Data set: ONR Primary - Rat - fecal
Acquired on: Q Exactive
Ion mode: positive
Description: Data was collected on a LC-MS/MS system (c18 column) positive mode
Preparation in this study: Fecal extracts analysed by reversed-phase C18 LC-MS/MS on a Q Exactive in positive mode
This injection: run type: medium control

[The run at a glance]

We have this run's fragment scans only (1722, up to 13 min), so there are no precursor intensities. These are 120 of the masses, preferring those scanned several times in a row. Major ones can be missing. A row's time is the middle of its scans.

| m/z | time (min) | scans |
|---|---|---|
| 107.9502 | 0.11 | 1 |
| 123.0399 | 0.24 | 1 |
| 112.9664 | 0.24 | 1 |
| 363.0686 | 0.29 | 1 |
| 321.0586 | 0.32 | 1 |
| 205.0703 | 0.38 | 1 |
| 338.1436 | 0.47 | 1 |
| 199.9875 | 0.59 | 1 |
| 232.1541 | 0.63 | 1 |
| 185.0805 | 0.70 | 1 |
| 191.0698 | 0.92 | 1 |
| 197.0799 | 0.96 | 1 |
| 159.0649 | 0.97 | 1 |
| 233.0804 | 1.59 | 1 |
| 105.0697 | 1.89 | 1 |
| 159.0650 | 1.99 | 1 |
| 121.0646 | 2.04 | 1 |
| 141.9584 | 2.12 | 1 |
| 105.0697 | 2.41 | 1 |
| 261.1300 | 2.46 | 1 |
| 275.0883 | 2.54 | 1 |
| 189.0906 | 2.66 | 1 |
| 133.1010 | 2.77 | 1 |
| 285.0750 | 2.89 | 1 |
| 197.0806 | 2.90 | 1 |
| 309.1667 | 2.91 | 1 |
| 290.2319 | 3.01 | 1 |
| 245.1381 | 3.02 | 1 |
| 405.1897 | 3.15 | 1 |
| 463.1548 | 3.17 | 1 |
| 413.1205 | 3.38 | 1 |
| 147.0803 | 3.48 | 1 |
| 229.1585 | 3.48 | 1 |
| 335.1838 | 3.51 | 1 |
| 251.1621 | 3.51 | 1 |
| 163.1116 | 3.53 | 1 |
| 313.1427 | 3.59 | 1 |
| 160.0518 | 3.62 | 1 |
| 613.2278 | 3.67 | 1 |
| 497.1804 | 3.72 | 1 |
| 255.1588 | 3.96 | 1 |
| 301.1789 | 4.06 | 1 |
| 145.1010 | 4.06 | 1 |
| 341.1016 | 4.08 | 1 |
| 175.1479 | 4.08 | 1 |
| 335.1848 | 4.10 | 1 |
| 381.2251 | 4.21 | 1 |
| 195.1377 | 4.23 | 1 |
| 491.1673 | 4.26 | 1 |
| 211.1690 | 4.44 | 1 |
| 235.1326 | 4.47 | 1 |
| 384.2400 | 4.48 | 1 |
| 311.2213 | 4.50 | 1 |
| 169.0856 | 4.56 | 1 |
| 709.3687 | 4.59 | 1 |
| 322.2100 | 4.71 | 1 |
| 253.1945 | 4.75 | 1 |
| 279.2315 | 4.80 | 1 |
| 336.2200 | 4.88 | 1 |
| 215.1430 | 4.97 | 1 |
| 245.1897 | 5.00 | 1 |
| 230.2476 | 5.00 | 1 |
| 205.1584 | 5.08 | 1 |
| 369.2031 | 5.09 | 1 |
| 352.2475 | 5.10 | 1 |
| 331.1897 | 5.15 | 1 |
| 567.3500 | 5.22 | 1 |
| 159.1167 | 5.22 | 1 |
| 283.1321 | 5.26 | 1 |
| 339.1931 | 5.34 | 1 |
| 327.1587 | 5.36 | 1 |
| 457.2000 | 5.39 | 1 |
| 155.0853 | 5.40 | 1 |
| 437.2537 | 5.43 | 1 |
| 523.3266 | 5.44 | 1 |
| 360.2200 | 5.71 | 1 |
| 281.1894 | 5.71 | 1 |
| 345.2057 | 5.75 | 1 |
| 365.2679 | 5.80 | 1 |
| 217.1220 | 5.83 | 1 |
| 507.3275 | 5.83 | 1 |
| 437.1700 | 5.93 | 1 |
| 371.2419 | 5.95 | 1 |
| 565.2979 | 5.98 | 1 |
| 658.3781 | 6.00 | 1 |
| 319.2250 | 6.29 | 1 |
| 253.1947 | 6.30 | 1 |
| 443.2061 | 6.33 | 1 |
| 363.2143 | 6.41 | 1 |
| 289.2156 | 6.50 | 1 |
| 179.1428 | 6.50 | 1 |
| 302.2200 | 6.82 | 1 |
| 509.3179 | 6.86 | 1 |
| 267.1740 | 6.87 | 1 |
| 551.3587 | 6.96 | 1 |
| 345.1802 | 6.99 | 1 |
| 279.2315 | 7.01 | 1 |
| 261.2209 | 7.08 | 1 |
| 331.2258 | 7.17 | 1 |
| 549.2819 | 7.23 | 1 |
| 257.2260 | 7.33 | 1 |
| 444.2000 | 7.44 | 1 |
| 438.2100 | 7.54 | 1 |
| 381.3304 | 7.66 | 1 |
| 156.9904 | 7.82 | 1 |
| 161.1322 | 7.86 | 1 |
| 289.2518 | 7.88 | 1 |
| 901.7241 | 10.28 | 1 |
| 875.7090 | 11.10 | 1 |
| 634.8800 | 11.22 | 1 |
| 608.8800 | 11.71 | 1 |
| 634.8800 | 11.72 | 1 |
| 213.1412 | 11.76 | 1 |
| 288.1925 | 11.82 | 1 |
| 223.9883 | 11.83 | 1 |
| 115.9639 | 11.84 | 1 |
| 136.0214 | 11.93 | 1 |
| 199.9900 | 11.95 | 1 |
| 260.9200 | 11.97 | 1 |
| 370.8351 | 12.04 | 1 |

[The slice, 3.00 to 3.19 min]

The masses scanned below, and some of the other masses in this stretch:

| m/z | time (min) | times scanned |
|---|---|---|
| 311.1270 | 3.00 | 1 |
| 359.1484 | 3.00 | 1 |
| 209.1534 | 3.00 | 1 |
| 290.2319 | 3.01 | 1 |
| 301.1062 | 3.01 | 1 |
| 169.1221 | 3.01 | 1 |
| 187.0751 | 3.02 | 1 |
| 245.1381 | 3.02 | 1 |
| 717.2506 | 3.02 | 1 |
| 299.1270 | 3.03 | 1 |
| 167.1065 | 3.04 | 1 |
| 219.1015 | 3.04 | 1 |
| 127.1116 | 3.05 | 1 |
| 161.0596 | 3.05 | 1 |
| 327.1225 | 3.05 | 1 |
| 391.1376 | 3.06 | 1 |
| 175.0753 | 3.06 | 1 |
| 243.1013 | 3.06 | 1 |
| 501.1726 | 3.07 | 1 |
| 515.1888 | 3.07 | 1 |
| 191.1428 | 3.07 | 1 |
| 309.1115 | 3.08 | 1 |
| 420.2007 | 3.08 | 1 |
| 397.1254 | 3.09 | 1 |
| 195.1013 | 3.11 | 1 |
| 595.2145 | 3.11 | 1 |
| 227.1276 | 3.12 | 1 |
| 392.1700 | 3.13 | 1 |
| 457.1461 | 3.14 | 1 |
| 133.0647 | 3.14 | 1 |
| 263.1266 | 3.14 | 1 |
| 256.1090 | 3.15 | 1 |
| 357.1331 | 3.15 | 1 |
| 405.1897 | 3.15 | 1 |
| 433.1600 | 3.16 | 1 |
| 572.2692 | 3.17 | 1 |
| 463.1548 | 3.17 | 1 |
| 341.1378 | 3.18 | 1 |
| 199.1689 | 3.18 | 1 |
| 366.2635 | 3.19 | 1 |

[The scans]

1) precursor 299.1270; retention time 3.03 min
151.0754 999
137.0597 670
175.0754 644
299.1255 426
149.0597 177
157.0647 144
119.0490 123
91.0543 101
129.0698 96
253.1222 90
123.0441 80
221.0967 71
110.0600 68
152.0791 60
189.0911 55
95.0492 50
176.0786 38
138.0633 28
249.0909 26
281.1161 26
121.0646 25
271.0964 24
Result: The ion is C18H19O4+.
Peak assignments:
299.1255: precursor
253.1222: C17H17O2+ (CH2O2 lost)
221.0967: C16H13O+ (C2H6O3 lost)
189.0911: C12H13O2+
175.0754: C11H11O2+
157.0647: C11H9O+
151.0754: C9H11O2+
149.0597: C9H9O2+
137.0597: C8H9O2+
129.0698: C10H9+
123.0441: C7H7O2+
119.0490: C8H7O+
95.0492: C6H7O+
91.0543: C7H7+

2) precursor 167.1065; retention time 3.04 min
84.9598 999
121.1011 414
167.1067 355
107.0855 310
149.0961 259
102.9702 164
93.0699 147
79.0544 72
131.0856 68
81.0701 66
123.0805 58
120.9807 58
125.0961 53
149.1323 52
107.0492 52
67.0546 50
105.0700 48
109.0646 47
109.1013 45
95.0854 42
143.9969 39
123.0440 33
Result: The ion is C10H15O2+.

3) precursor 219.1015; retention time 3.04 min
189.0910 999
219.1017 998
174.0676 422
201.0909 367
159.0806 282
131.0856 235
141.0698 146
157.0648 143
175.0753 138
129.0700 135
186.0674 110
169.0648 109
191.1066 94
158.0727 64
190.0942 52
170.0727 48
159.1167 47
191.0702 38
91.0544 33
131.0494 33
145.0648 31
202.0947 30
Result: The ion is C13H15O3+.
Peak assignments:
219.1017: precursor
201.0909: C13H13O2+ (H2O lost)
191.1066: C12H15O2+ (CO lost)
189.0910: C12H13O2+ (CH2O lost)
186.0674: C12H10O2+•
175.0753: C11H11O2+ (C2H4O lost)
174.0676: C11H10O2+•
169.0648: C12H9O+
159.0806: C11H11O+ (C2H4O2 lost)
157.0648: C11H9O+ (C2H6O2 lost)
141.0698: C11H9+ (C2H6O3 lost)
131.0856: C10H11+ (C3H4O3 lost)
129.0700: C10H9+ (C3H6O3 lost)

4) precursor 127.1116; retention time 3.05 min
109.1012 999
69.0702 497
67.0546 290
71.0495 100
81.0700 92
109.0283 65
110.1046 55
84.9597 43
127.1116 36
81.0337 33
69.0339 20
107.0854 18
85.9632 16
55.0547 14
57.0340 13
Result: The ion is C8H15O+.
Peak assignments:
127.1116: precursor
109.1012: C8H13+ (H2O lost)
81.0700: C6H9+ (C2H6O lost)
71.0495: C4H7O+ (C4H8 lost)
69.0702: C5H9+ (C3H6O lost)
67.0546: C5H7+ (C3H8O lost)

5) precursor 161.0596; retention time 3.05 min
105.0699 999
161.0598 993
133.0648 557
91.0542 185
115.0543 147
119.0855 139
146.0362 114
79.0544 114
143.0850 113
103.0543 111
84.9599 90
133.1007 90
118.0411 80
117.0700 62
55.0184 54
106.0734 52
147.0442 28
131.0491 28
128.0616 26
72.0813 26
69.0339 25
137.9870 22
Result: The ion is C10H9O2+.
Peak assignments:
161.0598: precursor
146.0362: C9H6O2+•
133.0648: C9H9O+ (CO lost)
117.0700: C9H9+ (CO2 lost)
115.0543: C9H7+ (CH2O2 lost)
105.0699: C8H9+ (C2O2 lost)
103.0543: C8H7+ (C2H2O2 lost)
91.0542: C7H7+ (C3H2O2 lost)
79.0544: C6H7+ (C4H2O2 lost)
55.0184: C3H3O+

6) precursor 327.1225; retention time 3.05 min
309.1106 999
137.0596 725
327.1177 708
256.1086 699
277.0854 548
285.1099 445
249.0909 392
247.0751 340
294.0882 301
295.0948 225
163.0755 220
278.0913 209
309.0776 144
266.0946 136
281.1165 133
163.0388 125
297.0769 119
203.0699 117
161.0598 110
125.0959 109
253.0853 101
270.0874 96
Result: Neutral losses: CH2O2 to 281.1165. By mass alone: 125.0959 C8H13O+.

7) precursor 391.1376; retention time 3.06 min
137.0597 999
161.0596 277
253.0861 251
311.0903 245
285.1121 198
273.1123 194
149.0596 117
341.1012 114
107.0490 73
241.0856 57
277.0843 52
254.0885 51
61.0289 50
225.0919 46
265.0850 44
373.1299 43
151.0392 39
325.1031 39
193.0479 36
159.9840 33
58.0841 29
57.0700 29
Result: Likely formula C20H22O8 ([M+H]+, ion C20H23O8+).
Peak assignments:
341.1012: C19H17O6+
311.0903: C18H15O5+
285.1121: C17H17O4+
273.1123: C16H17O4+
265.0850: C17H13O3+
253.0861: C16H13O3+
241.0856: C15H13O3+
225.0919: C15H13O2+
161.0596: C10H9O2+
149.0596: C9H9O2+
137.0597: C8H9O2+
107.0490: C7H7O+
61.0289: C2H5O2+
Possible structures for C20H22O8 [M+H]+ (probability):
COc1cc(C2Oc3c(OC)cc(C(=O)C(O)CO)cc3C2CO)ccc1O (14%)
other (86%)

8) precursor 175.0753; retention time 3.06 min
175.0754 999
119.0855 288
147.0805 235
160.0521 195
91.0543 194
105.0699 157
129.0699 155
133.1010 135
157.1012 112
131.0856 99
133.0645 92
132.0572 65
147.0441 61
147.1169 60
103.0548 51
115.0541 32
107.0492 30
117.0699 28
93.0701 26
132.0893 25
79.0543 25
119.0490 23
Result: The ion is C11H11O2+. This scan alone may not settle the call.
Peak assignments:
175.0754: precursor
160.0521: C10H8O2+•
147.0805: C10H11O+ (CO lost)
147.0441: C9H7O2+ (C2H4 lost)
133.0645: C9H9O+ (C2H2O lost)
132.0572: C9H8O+•
131.0856: C10H11+ (CO2 lost)
129.0699: C10H9+ (CH2O2 lost)
119.0855: C9H11+ (C2O2 lost)
119.0490: C8H7O+ (C3H4O lost)
117.0699: C9H9+ (C2H2O2 lost)
115.0541: C9H7+ (C2H4O2 lost)
107.0492: C7H7O+ (C4H4O lost)
105.0699: C8H9+ (C3H2O2 lost)
103.0548: C8H7+ (C3H4O2 lost)
93.0701: C7H9+ (C4H2O2 lost)
91.0543: C7H7+ (C4H4O2 lost)
79.0543: C6H7+ (C5H4O2 lost)

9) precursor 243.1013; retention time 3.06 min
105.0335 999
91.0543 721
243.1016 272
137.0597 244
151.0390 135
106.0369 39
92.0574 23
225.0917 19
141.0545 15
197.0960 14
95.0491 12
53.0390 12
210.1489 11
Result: The ion is C15H15O3+.
Peak assignments:
243.1016: precursor
151.0390: C8H7O3+ (C7H8 lost)
137.0597: C8H9O2+
105.0335: C7H5O+
91.0543: C7H7+

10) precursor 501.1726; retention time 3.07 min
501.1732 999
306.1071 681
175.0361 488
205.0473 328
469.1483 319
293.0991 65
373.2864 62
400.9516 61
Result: Ion formula probably C24H30NaO10+.
Peak assignments:
501.1732: precursor
469.1483: C23H26NaO9+ (CH4O lost)
306.1071: C14H19NaO6+•
293.0991: C13H18NaO6+
205.0473: C9H10NaO4+
175.0361: C8H8NaO3+

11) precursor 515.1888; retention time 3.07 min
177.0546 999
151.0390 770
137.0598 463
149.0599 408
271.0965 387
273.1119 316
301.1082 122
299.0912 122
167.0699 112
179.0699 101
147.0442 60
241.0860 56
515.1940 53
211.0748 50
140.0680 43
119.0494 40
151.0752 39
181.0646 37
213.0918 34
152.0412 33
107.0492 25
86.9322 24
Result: [M+H]+ of C27H30O10; a weak lead is COc1cc(C(CO)C(=O)c2ccc(OC(CO)C(O)c3ccc(O)c(OC)c3)c(OC)c2)ccc1O or something close to it.
Peak assignments:
515.1940: precursor
299.0912: C17H15O5+
273.1119: C16H17O4+
271.0965: C16H15O4+
241.0860: C15H13O3+
211.0748: C14H11O2+
179.0699: C10H11O3+
177.0546: C10H9O3+
167.0699: C9H11O3+
151.0390: C8H7O3+
149.0599: C9H9O2+
147.0442: C9H7O2+
137.0598: C8H9O2+
119.0494: C8H7O+
Possible structures for C27H30O10 [M+H]+ (probability):
COc1cc(C(CO)C(=O)c2ccc(OC(CO)C(O)c3ccc(O)c(OC)c3)c(OC)c2)ccc1O (34%)
other (66%)

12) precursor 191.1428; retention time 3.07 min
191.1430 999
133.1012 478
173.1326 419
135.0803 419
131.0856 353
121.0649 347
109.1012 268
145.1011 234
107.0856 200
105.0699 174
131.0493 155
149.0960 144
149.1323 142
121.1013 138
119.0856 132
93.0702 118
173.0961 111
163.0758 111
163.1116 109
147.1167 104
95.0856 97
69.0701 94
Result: The ion is C13H19O+.
Peak assignments:
191.1430: precursor
173.1326: C13H17+ (H2O lost)
163.1116: C11H15O+ (C2H4 lost)
149.1323: C11H17+ (C2H2O lost)
149.0960: C10H13O+ (C3H6 lost)
147.1167: C11H15+ (C2H4O lost)
145.1011: C11H13+ (C2H6O lost)
135.0803: C9H11O+ (C4H8 lost)
133.1012: C10H13+ (C3H6O lost)
131.0856: C10H11+ (C3H8O lost)
121.1013: C9H13+ (C4H6O lost)
121.0649: C8H9O+ (C5H10 lost)
119.0856: C9H11+ (C4H8O lost)
109.1012: C8H13+ (C5H6O lost)
107.0856: C8H11+ (C5H8O lost)
105.0699: C8H9+ (C5H10O lost)
95.0856: C7H11+ (C6H8O lost)
93.0702: C7H9+ (C6H10O lost)
69.0701: C5H9+

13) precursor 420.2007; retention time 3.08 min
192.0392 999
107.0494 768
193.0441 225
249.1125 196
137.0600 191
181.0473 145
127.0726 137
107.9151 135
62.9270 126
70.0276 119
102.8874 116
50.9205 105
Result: By mass alone: 137.0600 C8H9O2+, 107.0494 C7H7O+.

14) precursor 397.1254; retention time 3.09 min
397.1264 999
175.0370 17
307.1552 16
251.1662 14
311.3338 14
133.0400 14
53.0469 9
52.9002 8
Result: The ion is C20H22NaO7+. This scan alone may not settle the call.

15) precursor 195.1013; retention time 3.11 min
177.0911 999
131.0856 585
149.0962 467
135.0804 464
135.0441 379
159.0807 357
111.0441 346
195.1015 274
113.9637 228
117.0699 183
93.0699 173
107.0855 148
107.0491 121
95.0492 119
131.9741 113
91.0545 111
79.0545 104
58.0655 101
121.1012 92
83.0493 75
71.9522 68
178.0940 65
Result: Likely formula C11H14O3 ([M+H]+, ion C11H15O3+).
Peak assignments:
195.1015: precursor
177.0911: C11H13O2+ (H2O lost)
159.0807: C11H11O+ (2 H2O lost)
149.0962: C10H13O+ (CH2O2 lost)
135.0804: C9H11O+ (C2H4O2 lost)
135.0441: C8H7O2+ (C3H8O lost)
131.0856: C10H11+ (CH2O2 + H2O lost)
121.1012: C9H13+ (C2H2O3 lost)
117.0699: C9H9+ (C2H6O3 lost)
111.0441: C6H7O2+ (C5H8O lost)
107.0855: C8H11+ (C3H4O3 lost)
107.0491: C7H7O+ (C4H8O2 lost)
95.0492: C6H7O+
93.0699: C7H9+
91.0545: C7H7+
83.0493: C5H7O+
79.0545: C6H7+

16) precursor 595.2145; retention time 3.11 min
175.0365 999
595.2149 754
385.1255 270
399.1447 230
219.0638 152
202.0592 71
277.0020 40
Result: Likely formula C30H36O11 ([M+Na]+, ion C30H36NaO11+).
Peak assignments:
595.2149: precursor
399.1447: C22H23O7+
385.1255: C19H22NaO7+
175.0365: C8H8NaO3+
Possible structures for C30H36O11 [M+Na]+ (probability):
COc1cc(C(O)C(CO)Oc2ccc(C(O)C(CO)Oc3ccc(C=CCO)cc3OC)cc2OC)ccc1O (in silico) (13%)
COc1cc(C(O)C(CO)Oc2c(OC)cc(C3Oc4c(O)cc(CCCO)cc4C3CO)cc2OC)ccc1O (in silico) (6%)
COc1cc(C(O)C(CO)Oc2ccc(C3OC(c4ccc(O)c(OC)c4)C(CO)C3CO)cc2OC)ccc1O (3%)
COc1ccc(C(O)C(CO)Oc2c(OC)cc(C3Oc4c(O)cc(CCCO)cc4C3CO)cc2OC)cc1O (3%)
other (75%)

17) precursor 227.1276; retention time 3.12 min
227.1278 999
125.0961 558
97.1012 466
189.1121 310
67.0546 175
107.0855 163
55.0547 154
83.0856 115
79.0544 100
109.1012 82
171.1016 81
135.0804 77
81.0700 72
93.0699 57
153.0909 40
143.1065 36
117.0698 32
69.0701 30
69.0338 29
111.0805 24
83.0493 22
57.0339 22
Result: The ion is C12H19O4+. Possibly formed in the source.
Peak assignments:
227.1278: precursor
189.1121: C9H17O4+ (C3H2 lost)
171.1016: C9H15O3+ (C3H4O lost)
153.0909: C9H13O2+ (C3H6O2 lost)
143.1065: C8H15O2+ (C4H4O2 lost)
135.0804: C9H11O+ (C3H8O3 lost)
125.0961: C8H13O+
117.0698: C9H9+
111.0805: C7H11O+
109.1012: C8H13+
107.0855: C8H11+
97.1012: C7H13+
93.0699: C7H9+
83.0856: C6H11+
81.0700: C6H9+
79.0544: C6H7+
69.0701: C5H9+
69.0338: C4H5O+
67.0546: C5H7+
55.0547: C4H7+

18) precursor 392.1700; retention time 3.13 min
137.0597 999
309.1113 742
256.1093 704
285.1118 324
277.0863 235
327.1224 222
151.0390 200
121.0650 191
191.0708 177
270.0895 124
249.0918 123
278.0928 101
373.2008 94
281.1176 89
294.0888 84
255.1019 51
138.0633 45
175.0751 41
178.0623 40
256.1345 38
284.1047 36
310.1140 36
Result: Likely formula C20H22O7 ([M+NH4]+, ion C20H26NO7+).
Peak assignments:
327.1224: C19H19O5+
309.1113: C19H17O4+
285.1118: C17H17O4+
281.1176: C18H17O3+
278.0928: C18H14O3+•
277.0863: C18H13O3+
270.0895: C16H14O4+•
256.1093: C16H16O3+•
255.1019: C16H15O3+
249.0918: C17H13O2+
191.0708: C11H11O3+
175.0751: C11H11O2+
151.0390: C8H7O3+
137.0597: C8H9O2+
121.0650: C8H9O+

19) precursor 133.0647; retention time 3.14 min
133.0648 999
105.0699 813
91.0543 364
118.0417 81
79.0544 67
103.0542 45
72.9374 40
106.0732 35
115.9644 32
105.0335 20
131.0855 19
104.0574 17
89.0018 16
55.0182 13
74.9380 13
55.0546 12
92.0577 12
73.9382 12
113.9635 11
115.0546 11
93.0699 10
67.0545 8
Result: The ion is C9H9O+.
Peak assignments:
133.0648: precursor
105.0699: C8H9+ (CO lost)
103.0542: C8H7+ (CH2O lost)
91.0543: C7H7+ (C2H2O lost)
79.0544: C6H7+ (C3H2O lost)

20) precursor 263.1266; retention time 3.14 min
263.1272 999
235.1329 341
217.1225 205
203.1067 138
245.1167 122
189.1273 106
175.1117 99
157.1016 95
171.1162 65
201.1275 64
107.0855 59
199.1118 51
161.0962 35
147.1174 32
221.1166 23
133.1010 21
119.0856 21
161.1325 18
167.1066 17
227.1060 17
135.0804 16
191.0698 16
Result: Likely formula C15H18O4 ([M+H]+, ion C15H19O4+).
Peak assignments:
263.1272: precursor
245.1167: C15H17O3+ (H2O lost)
235.1329: C14H19O3+ (CO lost)
227.1060: C15H15O2+ (2 H2O lost)
221.1166: C13H17O3+ (C2H2O lost)
217.1225: C14H17O2+ (CH2O2 lost)
203.1067: C13H15O2+ (C2H4O2 lost)
201.1275: C14H17O+ (CH2O3 lost)
199.1118: C14H15O+ (CH2O2 + H2O lost)
191.0698: C11H11O3+ (C4H8O lost)
189.1273: C13H17O+ (C2H2O3 lost)
175.1117: C12H15O+ (C3H4O3 lost)
171.1162: C13H15+ (C2H4O4 lost)
167.1066: C10H15O2+ (C5H4O2 lost)
161.1325: C12H17+
161.0962: C11H13O+
157.1016: C12H13+
147.1174: C11H15+
135.0804: C9H11O+
133.1010: C10H13+
119.0856: C9H11+
107.0855: C8H11+
Possible structures for C15H18O4 [M+H]+ (probability):
CC1=C2CCC(C)C34OC(=O)CC3C4(C)C2OC1=O (10%)
CC1=C2C(=O)CC(C)C3CCC(=O)C3(C)C2OC1=O (3%)
other (87%)

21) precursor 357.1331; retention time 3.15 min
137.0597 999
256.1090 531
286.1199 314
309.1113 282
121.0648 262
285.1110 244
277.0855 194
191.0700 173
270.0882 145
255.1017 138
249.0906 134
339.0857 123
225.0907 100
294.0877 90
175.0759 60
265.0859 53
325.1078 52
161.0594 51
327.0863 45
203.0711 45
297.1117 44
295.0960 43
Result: Elutes with scan 18, and the two masses fit one molecule, C20H22O7, as [M+NH4]+ there and [M+H-H2O]+ here. So this ion is probably C20H21O6+.
Peak assignments:
327.0863: C18H15O6+ (C2H6 lost)
325.1078: C19H17O5+ (CH4O lost)
309.1113: C19H17O4+ (CH4O2 lost)
297.1117: C18H17O4+ (C2H4O2 lost)
295.0960: C18H15O4+ (C2H6O2 lost)
286.1199: C17H18O4+•
277.0855: C18H13O3+
270.0882: C16H14O4+•
265.0859: C17H13O3+ (C3H8O3 lost)
256.1090: C16H16O3+•
255.1017: C16H15O3+
249.0906: C17H13O2+
225.0907: C15H13O2+
203.0711: C12H11O3+
191.0700: C11H11O3+
175.0759: C11H11O2+
161.0594: C10H9O2+
137.0597: C8H9O2+
121.0648: C8H9O+

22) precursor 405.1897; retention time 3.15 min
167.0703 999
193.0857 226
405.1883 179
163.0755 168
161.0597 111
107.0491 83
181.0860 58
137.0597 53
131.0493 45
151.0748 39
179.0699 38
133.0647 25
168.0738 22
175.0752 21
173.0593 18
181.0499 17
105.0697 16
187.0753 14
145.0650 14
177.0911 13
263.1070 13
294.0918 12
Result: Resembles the [M+H]+ spectrum of Hexahydrocurcumin (COc1cc(CCC(=O)CC(O)CCc2ccc(O)c(OC)c2)ccc1O, m/z 375.1802); the precursor differs by +CH2O. So [M+H]+ of C22H28O7. The scaffold is a hypothesis.
Peak assignments:
405.1883: precursor
193.0857: C11H13O3+
179.0699: C10H11O3+
177.0911: C11H13O2+
175.0752: C11H11O2+
167.0703: C9H11O3+
163.0755: C10H11O2+
161.0597: C10H9O2+
145.0650: C10H9O+
137.0597: C8H9O2+
131.0493: C9H7O+

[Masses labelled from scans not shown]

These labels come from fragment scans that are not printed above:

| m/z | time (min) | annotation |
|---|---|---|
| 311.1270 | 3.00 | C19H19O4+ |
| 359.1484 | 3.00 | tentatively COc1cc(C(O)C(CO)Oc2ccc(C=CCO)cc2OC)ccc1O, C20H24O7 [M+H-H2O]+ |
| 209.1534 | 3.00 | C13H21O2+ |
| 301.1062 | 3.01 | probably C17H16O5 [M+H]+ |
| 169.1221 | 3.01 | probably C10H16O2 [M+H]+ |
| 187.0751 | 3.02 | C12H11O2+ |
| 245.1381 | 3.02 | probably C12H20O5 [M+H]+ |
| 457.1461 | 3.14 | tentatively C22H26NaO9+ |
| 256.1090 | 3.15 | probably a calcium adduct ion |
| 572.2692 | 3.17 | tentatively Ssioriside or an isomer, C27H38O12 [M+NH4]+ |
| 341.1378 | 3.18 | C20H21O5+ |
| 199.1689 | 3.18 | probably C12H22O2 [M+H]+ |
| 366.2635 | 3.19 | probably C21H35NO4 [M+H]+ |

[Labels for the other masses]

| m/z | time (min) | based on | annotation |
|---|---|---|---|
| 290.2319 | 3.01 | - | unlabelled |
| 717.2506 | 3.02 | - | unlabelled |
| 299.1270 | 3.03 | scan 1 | C18H19O4+ |
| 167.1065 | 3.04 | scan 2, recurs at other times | probably C10H15O2+ (perhaps background, or a peak's tail) |
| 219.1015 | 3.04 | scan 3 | C13H15O3+ |
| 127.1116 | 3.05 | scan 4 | C8H15O+ |
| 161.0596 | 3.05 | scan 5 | C10H9O2+ |
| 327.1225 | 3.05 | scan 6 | unlabelled |
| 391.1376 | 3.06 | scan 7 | probably C20H22O8 [M+H]+ |
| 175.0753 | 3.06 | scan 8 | probably C11H11O2+ |
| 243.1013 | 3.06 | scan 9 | C15H15O3+ |
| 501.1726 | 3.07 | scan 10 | tentatively C24H30NaO10+ |
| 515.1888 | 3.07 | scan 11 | tentatively COc1cc(C(CO)C(=O)c2ccc(OC(CO)C(O)c3ccc(O)c(OC)c3)c(OC)c2)ccc1O or an isomer, C27H30O10 [M+H]+ |
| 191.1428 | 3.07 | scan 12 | C13H19O+ |
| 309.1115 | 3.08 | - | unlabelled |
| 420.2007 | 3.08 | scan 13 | unlabelled |
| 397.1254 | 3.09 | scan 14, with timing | probably [M+Na]+ of the molecule that gives 392.1700 (C20H22O7) |
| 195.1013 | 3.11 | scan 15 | probably C11H14O3 [M+H]+ |
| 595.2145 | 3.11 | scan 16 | probably C30H36O11 [M+Na]+ |
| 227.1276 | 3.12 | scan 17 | C12H19O4+ |
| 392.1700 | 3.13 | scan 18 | probably C20H22O7 [M+NH4]+ |
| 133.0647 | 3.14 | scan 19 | C9H9O+ |
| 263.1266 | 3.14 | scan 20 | probably C15H18O4 [M+H]+ |
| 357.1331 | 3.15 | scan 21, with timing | probably [M+H-H2O]+ of the molecule that gives 392.1700 (C20H22O7) |
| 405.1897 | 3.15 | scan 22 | probably C22H28O7 [M+H]+ |
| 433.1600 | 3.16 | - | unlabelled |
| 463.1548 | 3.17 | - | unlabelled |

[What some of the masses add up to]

- At 3.13 min, 3 masses probably come from one molecule, C20H22O7: 392.1700 [M+NH4]+, 397.1254 [M+Na]+ and 357.1331 [M+H-H2O]+.